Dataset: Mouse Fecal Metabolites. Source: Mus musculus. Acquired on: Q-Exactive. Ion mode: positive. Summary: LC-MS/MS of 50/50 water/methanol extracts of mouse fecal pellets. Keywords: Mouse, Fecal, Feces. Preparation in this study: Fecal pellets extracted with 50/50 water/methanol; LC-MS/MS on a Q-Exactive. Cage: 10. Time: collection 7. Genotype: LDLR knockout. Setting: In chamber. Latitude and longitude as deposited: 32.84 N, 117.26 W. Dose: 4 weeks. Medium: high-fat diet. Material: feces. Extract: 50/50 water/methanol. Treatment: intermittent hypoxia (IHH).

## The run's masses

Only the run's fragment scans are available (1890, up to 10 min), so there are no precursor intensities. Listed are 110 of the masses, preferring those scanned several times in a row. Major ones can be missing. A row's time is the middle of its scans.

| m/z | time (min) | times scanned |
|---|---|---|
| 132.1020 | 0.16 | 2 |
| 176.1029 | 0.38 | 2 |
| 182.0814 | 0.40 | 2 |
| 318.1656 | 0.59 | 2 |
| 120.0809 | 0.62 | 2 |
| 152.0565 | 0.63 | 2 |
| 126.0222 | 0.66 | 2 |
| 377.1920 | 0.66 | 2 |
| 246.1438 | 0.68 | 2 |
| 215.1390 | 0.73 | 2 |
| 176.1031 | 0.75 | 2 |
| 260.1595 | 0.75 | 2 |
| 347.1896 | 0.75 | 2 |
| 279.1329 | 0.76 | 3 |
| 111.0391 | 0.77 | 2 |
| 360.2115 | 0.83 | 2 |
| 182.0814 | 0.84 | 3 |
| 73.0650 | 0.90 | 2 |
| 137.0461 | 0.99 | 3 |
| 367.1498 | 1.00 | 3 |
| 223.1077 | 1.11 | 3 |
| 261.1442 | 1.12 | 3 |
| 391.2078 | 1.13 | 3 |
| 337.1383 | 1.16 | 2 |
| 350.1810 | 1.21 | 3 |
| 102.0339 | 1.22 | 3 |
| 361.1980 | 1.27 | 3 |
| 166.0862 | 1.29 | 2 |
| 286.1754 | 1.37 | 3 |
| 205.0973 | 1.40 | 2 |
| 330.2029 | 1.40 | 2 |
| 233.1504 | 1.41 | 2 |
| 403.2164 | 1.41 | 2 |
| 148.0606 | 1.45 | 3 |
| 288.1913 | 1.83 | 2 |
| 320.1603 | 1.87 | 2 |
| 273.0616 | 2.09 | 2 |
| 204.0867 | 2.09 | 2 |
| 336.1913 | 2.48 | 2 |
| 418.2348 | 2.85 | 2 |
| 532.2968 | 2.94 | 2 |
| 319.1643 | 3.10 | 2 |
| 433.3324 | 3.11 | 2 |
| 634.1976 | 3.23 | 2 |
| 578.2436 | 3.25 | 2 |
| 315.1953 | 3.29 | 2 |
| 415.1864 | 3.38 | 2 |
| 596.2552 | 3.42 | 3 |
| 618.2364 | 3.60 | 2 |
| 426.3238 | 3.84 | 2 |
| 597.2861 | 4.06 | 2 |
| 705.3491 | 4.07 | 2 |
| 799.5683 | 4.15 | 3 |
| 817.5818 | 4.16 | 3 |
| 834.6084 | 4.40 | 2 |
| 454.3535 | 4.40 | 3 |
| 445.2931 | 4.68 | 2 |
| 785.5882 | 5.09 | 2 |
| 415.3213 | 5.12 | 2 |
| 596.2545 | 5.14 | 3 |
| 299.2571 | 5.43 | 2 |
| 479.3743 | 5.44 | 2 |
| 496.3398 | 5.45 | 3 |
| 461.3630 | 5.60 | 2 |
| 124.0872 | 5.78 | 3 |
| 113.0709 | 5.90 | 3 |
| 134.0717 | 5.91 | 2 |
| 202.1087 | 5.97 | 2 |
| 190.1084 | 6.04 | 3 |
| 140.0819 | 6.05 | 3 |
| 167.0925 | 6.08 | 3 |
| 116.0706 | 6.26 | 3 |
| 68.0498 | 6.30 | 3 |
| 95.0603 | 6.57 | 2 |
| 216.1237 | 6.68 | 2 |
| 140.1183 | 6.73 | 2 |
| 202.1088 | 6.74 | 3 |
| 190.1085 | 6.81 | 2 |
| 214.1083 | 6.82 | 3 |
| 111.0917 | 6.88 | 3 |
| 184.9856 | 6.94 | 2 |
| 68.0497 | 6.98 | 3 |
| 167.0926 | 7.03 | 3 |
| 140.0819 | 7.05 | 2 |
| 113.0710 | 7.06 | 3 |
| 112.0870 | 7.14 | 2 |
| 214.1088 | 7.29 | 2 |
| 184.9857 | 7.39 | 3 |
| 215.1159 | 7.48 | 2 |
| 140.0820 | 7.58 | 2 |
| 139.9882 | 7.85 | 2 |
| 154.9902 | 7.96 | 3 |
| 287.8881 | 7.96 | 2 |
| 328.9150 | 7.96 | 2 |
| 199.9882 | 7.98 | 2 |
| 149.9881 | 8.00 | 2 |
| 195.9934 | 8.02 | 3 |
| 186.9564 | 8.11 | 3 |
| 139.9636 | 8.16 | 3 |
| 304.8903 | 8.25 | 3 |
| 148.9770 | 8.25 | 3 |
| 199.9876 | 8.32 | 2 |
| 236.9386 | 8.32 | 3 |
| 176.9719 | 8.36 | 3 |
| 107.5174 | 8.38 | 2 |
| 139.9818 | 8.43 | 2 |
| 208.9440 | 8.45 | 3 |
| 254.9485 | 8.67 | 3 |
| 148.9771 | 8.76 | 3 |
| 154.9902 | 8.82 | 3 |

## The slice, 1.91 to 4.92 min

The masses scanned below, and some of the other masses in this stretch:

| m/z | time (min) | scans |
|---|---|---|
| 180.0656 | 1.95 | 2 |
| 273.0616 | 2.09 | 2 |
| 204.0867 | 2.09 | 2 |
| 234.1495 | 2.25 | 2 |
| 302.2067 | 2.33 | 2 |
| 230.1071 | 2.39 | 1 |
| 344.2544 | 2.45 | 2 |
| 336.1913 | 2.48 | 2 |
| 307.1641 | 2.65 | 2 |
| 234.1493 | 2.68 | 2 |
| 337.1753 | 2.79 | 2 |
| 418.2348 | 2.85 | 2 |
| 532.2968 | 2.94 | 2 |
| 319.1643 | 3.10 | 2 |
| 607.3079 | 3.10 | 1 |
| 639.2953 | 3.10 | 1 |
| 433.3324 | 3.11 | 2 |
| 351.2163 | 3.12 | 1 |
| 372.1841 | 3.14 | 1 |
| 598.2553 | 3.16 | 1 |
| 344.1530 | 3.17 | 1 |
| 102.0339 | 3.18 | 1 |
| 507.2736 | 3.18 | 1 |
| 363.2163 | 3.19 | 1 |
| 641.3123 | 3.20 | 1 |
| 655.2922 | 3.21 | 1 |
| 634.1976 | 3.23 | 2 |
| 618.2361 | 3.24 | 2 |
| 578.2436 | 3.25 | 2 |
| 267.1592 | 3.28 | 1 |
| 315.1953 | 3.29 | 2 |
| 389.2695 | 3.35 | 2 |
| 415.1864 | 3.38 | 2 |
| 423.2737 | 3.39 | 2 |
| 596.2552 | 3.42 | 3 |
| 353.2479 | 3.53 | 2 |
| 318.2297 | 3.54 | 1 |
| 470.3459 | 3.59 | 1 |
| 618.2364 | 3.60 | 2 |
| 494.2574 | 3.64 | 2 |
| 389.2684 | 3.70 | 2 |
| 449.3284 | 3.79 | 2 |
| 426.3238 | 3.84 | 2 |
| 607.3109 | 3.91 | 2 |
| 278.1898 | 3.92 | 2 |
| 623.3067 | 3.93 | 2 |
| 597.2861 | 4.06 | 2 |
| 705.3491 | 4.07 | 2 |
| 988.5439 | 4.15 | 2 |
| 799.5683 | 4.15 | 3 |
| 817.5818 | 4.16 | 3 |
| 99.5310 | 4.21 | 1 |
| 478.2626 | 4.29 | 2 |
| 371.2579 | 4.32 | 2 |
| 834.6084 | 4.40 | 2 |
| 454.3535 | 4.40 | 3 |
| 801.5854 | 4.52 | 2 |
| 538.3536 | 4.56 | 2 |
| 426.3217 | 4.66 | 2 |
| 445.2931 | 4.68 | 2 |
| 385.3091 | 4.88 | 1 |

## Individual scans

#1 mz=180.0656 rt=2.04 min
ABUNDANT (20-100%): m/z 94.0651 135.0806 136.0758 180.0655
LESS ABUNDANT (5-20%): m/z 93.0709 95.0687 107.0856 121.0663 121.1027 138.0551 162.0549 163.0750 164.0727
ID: Fragments: 162.0549 C9H8NO2+, 138.0551 C7H8NO2+, 136.0758 C8H10NO+, 94.0651 C6H8N+, 93.0709 C7H9+. [M+H]+ of C9H9NO3, probably 4-Acetamidobenzoic acid, CC(=O)Nc1ccc(C(=O)O)cc1. Confidence 0.77.
Ranked candidates for C9H9NO3 [M+H]+: 77% 4-Acetamidobenzoic acid, CC(=O)Nc1ccc(C(=O)O)cc1; 23% something else

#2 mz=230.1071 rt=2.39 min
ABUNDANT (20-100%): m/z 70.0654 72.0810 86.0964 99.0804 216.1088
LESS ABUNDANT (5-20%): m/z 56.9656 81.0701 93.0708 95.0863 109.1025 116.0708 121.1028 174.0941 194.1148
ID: By mass alone: 95.0863 C7H11+, 86.0964 C5H12N+, 81.0701 C6H9+, 72.0810 C4H10N+, 70.0654 C4H8N+. Often a marker: 86.0964 (leucine or isoleucine immonium), 70.0654 (proline immonium); isomers are possible.

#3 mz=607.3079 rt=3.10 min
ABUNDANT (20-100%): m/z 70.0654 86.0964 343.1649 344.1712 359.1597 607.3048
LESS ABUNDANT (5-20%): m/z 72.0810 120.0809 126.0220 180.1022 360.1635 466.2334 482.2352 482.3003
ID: By mass alone: 120.0809 C8H10N+, 86.0964 C5H12N+, 72.0810 C4H10N+, 70.0654 C4H8N+. Often a marker: 120.0809 (phenylalanine immonium), 86.0964 (leucine or isoleucine immonium), 70.0654 (proline immonium); isomers are possible.

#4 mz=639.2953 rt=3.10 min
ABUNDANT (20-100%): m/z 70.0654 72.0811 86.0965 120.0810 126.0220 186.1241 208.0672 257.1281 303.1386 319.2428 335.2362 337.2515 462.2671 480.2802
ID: Assigned ions: 86.0965 C5H12N+, 70.0654 C4H8N+. Ion formula probably C28H51N2O10S2+. Confidence 0.59.
Ranked candidates for C28H50N2O10S2 [M+H]+: 10% CC(CCC(=O)NCCS(=O)(=O)O)C1CCC2C3C(O)CC4CC(OS(=O)(=O)OCCN)CCC4(C)C3CC(O)C12C (in silico); 90% something else

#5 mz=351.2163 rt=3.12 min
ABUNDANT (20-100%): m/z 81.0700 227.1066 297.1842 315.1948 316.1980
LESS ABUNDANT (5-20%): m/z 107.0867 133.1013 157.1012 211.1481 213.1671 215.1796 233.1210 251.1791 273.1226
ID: Fragment formulas: 315.1948 C20H27O3+, 297.1842 C20H25O2+, 251.1791 C19H23+, 215.1796 C16H23+, 133.1013 C10H13+, 81.0700 C6H9+. Likely formula C20H30O5 ([M+H]+, ion C20H31O5+). Confidence 0.86.

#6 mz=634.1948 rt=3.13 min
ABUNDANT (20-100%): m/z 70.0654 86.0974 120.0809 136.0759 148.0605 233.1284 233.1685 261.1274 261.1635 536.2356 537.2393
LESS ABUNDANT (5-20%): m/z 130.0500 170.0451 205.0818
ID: By mass alone: 130.0500 C5H8NO3+, 120.0809 C8H10N+, 86.0974 C5H12N+, 70.0654 C4H8N+. Often a marker: 120.0809 (phenylalanine immonium), 70.0654 (proline immonium); isomers are possible.

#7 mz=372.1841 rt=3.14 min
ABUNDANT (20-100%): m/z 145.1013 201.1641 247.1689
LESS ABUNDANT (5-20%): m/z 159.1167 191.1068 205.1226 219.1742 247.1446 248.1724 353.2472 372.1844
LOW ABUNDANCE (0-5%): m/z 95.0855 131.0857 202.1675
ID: Assigned product ions: 247.1689 C16H23O2+, 201.1641 C15H21+, 159.1167 C12H15+, 145.1013 C11H13+. Ion formula probably C18H30NO5S+. Confidence 0.54.

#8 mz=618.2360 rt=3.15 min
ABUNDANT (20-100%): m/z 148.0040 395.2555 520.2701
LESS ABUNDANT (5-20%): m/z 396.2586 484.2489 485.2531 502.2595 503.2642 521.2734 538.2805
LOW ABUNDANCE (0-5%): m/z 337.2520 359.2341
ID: Assigned ions: 538.2805 C26H45NNaO7S+, 520.2701 C26H43NNaO6S+. [M+Na]+ of C26H45NO10S2; a weak lead is 3-Sulfocholyltaurine, CC(CCC(=O)NCCS(=O)(=O)O)C1CCC2C3C(O)CC4CC(OS(=O)(=O)O)CCC4(C)C3CC(O)C12C or something close to it. Confidence 0.52. Likely class: Steroids and steroid derivatives.
Ranked candidates for C26H45NO10S2 [M+Na]+: 14% 3-Sulfocholyltaurine, CC(CCC(=O)NCCS(=O)(=O)O)C1CCC2C3C(O)CC4CC(OS(=O)(=O)O)CCC4(C)C3CC(O)C12C; 9% CC(CCC(=O)NCCS(=O)(=O)O)C1CCC2C3C(OS(=O)(=O)O)CC4CC(O)CCC4(C)C3CC(O)C12C; 7% CC(CCC(=O)NCCS(=O)(=O)O)C1CCC2C3C(OS(=O)(=O)O)C(O)C4CC(O)CCC4(C)C3CCC12C; 70% something else

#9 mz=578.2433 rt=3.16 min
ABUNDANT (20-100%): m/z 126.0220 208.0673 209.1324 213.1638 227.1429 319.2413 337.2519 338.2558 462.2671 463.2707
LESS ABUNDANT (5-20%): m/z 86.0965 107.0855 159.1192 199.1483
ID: Fragment formulas: 462.2671 C22H40NO9+, 337.2519 C24H33O+, 319.2413 C24H31+, 126.0220 C2H8NO3S+. [M+H-H2O]+ of C26H45NO10S2; a weak lead is 3-Sulfocholyltaurine, CC(CCC(=O)NCCS(=O)(=O)O)C1CCC2C3C(O)CC4CC(OS(=O)(=O)O)CCC4(C)C3CC(O)C12C or something close to it. Confidence 0.52. Likely class: Steroids and steroid derivatives.
Ranked candidates: 20% 3-Sulfocholyltaurine, CC(CCC(=O)NCCS(=O)(=O)O)C1CCC2C3C(O)CC4CC(OS(=O)(=O)O)CCC4(C)C3CC(O)C12C as [M+H-H2O]+; 7% CC(CCC(=O)NCCS(=O)(=O)O)C1CCC2C3C(OS(=O)(=O)O)CC4CC(O)CCC4(C)C3CC(O)C12C as [M+H-H2O]+; 6% CC(CCC(=O)NCCS(=O)(=O)O)C1CCC2C3C(O)C=C4CC(OS(=O)(=O)O)CCC4(C)C3CCC12C as [M+H]+; 67% something else

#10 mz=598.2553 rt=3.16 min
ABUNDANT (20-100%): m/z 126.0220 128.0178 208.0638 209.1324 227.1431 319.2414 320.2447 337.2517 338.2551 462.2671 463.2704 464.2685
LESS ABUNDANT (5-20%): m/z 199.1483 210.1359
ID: No annotation.

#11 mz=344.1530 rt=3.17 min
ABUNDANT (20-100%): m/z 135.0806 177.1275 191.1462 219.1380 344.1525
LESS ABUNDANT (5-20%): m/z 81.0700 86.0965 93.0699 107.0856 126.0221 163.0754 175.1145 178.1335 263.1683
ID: Assigned product ions: 191.1462 C10H23OS+, 177.1275 C12H17O+, 135.0806 C9H11O+. Likely formula C16H25NO5S ([M+H]+, ion C16H26NO5S+). Confidence 0.73.

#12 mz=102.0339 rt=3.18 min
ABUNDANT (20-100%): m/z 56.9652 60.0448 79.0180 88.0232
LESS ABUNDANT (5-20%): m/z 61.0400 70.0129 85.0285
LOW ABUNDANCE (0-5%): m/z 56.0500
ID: No annotation.

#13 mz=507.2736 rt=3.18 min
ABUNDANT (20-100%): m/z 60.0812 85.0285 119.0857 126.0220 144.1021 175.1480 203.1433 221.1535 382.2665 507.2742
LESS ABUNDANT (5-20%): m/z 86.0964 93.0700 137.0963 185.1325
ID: Fragment formulas: 221.1535 C14H21O2+, 126.0220 C2H8NO3S+, 85.0285 C4H5O2+. Likely formula C23H42N2O8S ([M+H]+, ion C23H43N2O8S+). Confidence 0.76.
Ranked candidates for C23H42N2O8S [M+H]+: 11% C[N+](C)(C)CC(CC(=O)[O-])OC(=O)CCCCCCCC=CCCCC(=O)NCCS(=O)(=O)O (in silico); 89% something else

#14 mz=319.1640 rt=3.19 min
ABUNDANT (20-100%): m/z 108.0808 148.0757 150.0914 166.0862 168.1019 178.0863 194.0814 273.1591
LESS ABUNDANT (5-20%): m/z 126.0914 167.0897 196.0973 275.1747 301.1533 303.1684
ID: Peaks explained: 194.0814 C10H12NO3+, 178.0863 C10H12NO2+, 168.1019 C9H14NO2+, 166.0862 C9H12NO2+, 150.0914 C9H12NO+, 148.0757 C9H10NO+. Likely formula C17H22N2O4 ([M+H]+, ion C17H23N2O4+). Confidence 0.82.

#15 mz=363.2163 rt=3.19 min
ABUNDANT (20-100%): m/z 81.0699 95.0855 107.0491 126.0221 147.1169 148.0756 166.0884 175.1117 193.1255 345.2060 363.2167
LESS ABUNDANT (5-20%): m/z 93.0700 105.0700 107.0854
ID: Losses from the precursor: H2O to 345.2060. By mass alone: 147.1169 C11H15+, 107.0854 C8H11+, 105.0700 C8H9+, 95.0855 C7H11+, 81.0699 C6H9+.

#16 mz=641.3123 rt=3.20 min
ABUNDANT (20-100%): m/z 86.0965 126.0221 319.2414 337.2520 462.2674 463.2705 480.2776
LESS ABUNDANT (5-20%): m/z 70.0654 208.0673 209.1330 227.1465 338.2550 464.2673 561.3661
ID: By mass alone: 86.0965 C5H12N+, 70.0654 C4H8N+. Often a marker: 86.0965 (leucine or isoleucine immonium), 70.0654 (proline immonium); isomers are possible.

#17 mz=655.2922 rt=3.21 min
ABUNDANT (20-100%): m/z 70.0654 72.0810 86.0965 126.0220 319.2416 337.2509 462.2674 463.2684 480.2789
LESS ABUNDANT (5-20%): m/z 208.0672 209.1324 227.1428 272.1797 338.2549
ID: Assigned ions: 126.0220 C2H8NO3S+, 86.0965 C5H12N+. Likely formula C28H47NO11S2 ([M+NH4]+, ion C28H51N2O11S2+). Confidence 0.74.

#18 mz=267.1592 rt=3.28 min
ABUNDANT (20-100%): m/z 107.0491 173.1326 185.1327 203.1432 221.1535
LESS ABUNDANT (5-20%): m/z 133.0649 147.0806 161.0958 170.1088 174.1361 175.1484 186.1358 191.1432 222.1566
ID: Likely formula C15H22O4 ([M+H]+, ion C15H23O4+). A better scan would help confirm this. Confidence 0.75.

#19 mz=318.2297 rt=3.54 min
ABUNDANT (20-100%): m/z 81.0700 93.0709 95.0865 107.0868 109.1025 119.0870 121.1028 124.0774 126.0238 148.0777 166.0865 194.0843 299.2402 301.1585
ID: By mass alone: 107.0868 C8H11+, 95.0865 C7H11+, 93.0709 C7H9+, 81.0700 C6H9+.

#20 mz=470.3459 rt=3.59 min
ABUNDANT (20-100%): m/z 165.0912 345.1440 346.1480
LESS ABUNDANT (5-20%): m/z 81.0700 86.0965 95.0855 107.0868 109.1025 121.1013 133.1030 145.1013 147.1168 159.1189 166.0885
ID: Ion formula probably C26H48NO6+. A better scan would help confirm this.

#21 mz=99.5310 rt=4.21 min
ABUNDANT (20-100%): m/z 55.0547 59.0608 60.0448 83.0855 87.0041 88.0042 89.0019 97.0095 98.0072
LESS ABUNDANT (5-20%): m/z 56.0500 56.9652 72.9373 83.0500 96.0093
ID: No confident match or formula.

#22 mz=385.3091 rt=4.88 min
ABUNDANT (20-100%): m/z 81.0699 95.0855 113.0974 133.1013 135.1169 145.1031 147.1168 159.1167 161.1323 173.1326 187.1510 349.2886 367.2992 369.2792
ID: Assigned product ions: 369.2792 C25H37O2+, 367.2992 C26H39O+, 159.1167 C12H15+. The ion is C26H41O2+. Confidence 1.00. Likely class: Steroids and steroid derivatives.

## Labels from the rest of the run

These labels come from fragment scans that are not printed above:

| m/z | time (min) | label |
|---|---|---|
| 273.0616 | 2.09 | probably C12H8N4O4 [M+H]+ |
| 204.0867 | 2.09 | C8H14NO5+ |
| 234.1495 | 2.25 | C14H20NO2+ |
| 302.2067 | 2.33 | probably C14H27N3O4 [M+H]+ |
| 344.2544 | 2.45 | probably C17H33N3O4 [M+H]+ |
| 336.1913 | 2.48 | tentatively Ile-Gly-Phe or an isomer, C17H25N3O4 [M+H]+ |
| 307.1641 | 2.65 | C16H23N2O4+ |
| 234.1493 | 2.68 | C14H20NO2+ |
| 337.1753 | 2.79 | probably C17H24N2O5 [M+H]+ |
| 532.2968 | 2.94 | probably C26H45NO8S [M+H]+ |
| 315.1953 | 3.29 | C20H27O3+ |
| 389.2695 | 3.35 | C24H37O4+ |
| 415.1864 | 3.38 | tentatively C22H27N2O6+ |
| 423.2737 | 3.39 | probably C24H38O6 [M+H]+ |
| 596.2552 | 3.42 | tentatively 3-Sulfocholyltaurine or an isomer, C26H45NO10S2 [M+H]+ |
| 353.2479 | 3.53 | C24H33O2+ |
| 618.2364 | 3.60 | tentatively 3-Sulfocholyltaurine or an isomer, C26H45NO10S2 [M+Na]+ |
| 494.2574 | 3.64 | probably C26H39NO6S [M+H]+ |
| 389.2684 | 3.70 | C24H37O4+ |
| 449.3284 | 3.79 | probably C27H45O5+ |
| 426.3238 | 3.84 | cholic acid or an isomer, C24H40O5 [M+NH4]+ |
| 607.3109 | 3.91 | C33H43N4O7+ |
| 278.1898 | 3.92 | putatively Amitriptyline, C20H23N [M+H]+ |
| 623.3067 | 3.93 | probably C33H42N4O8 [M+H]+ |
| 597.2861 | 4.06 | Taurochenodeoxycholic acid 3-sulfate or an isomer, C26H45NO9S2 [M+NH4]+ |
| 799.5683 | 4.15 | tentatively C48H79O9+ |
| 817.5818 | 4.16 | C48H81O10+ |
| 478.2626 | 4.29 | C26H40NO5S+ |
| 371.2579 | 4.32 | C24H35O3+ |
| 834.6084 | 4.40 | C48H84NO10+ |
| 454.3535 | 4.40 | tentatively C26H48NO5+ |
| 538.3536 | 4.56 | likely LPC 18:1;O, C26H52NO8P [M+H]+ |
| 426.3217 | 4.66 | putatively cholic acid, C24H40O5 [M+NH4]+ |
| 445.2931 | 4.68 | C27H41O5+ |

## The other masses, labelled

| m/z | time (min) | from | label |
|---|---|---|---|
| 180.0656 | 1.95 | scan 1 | likely 4-Acetamidobenzoic acid, C9H9NO3 [M+H]+ |
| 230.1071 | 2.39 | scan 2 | not assigned |
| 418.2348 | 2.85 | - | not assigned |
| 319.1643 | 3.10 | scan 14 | probably C17H22N2O4 [M+H]+ |
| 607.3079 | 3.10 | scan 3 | not assigned |
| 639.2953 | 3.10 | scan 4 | tentatively C28H51N2O10S2+ |
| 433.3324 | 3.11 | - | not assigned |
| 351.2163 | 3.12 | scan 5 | probably C20H30O5 [M+H]+ |
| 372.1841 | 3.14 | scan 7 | tentatively C18H30NO5S+ |
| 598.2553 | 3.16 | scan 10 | not assigned |
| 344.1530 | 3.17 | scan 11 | probably C16H25NO5S [M+H]+ |
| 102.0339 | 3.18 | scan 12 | not assigned |
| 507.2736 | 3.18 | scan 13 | probably C23H42N2O8S [M+H]+ |
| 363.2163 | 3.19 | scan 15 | not assigned |
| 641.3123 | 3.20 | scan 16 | not assigned |
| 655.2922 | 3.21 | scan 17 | probably C28H47NO11S2 [M+NH4]+ |
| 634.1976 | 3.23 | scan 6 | not assigned |
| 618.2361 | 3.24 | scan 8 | tentatively 3-Sulfocholyltaurine or an isomer, C26H45NO10S2 [M+Na]+ |
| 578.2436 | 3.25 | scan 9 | tentatively 3-Sulfocholyltaurine or an isomer, C26H45NO10S2 [M+H-H2O]+ |
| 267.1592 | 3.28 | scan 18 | probably C15H22O4 [M+H]+ |
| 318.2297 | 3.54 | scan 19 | not assigned |
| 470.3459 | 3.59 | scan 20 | tentatively C26H48NO6+ |
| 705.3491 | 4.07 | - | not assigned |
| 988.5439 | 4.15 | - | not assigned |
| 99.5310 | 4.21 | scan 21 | not assigned |
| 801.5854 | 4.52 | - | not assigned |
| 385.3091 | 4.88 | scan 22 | C26H41O2+ |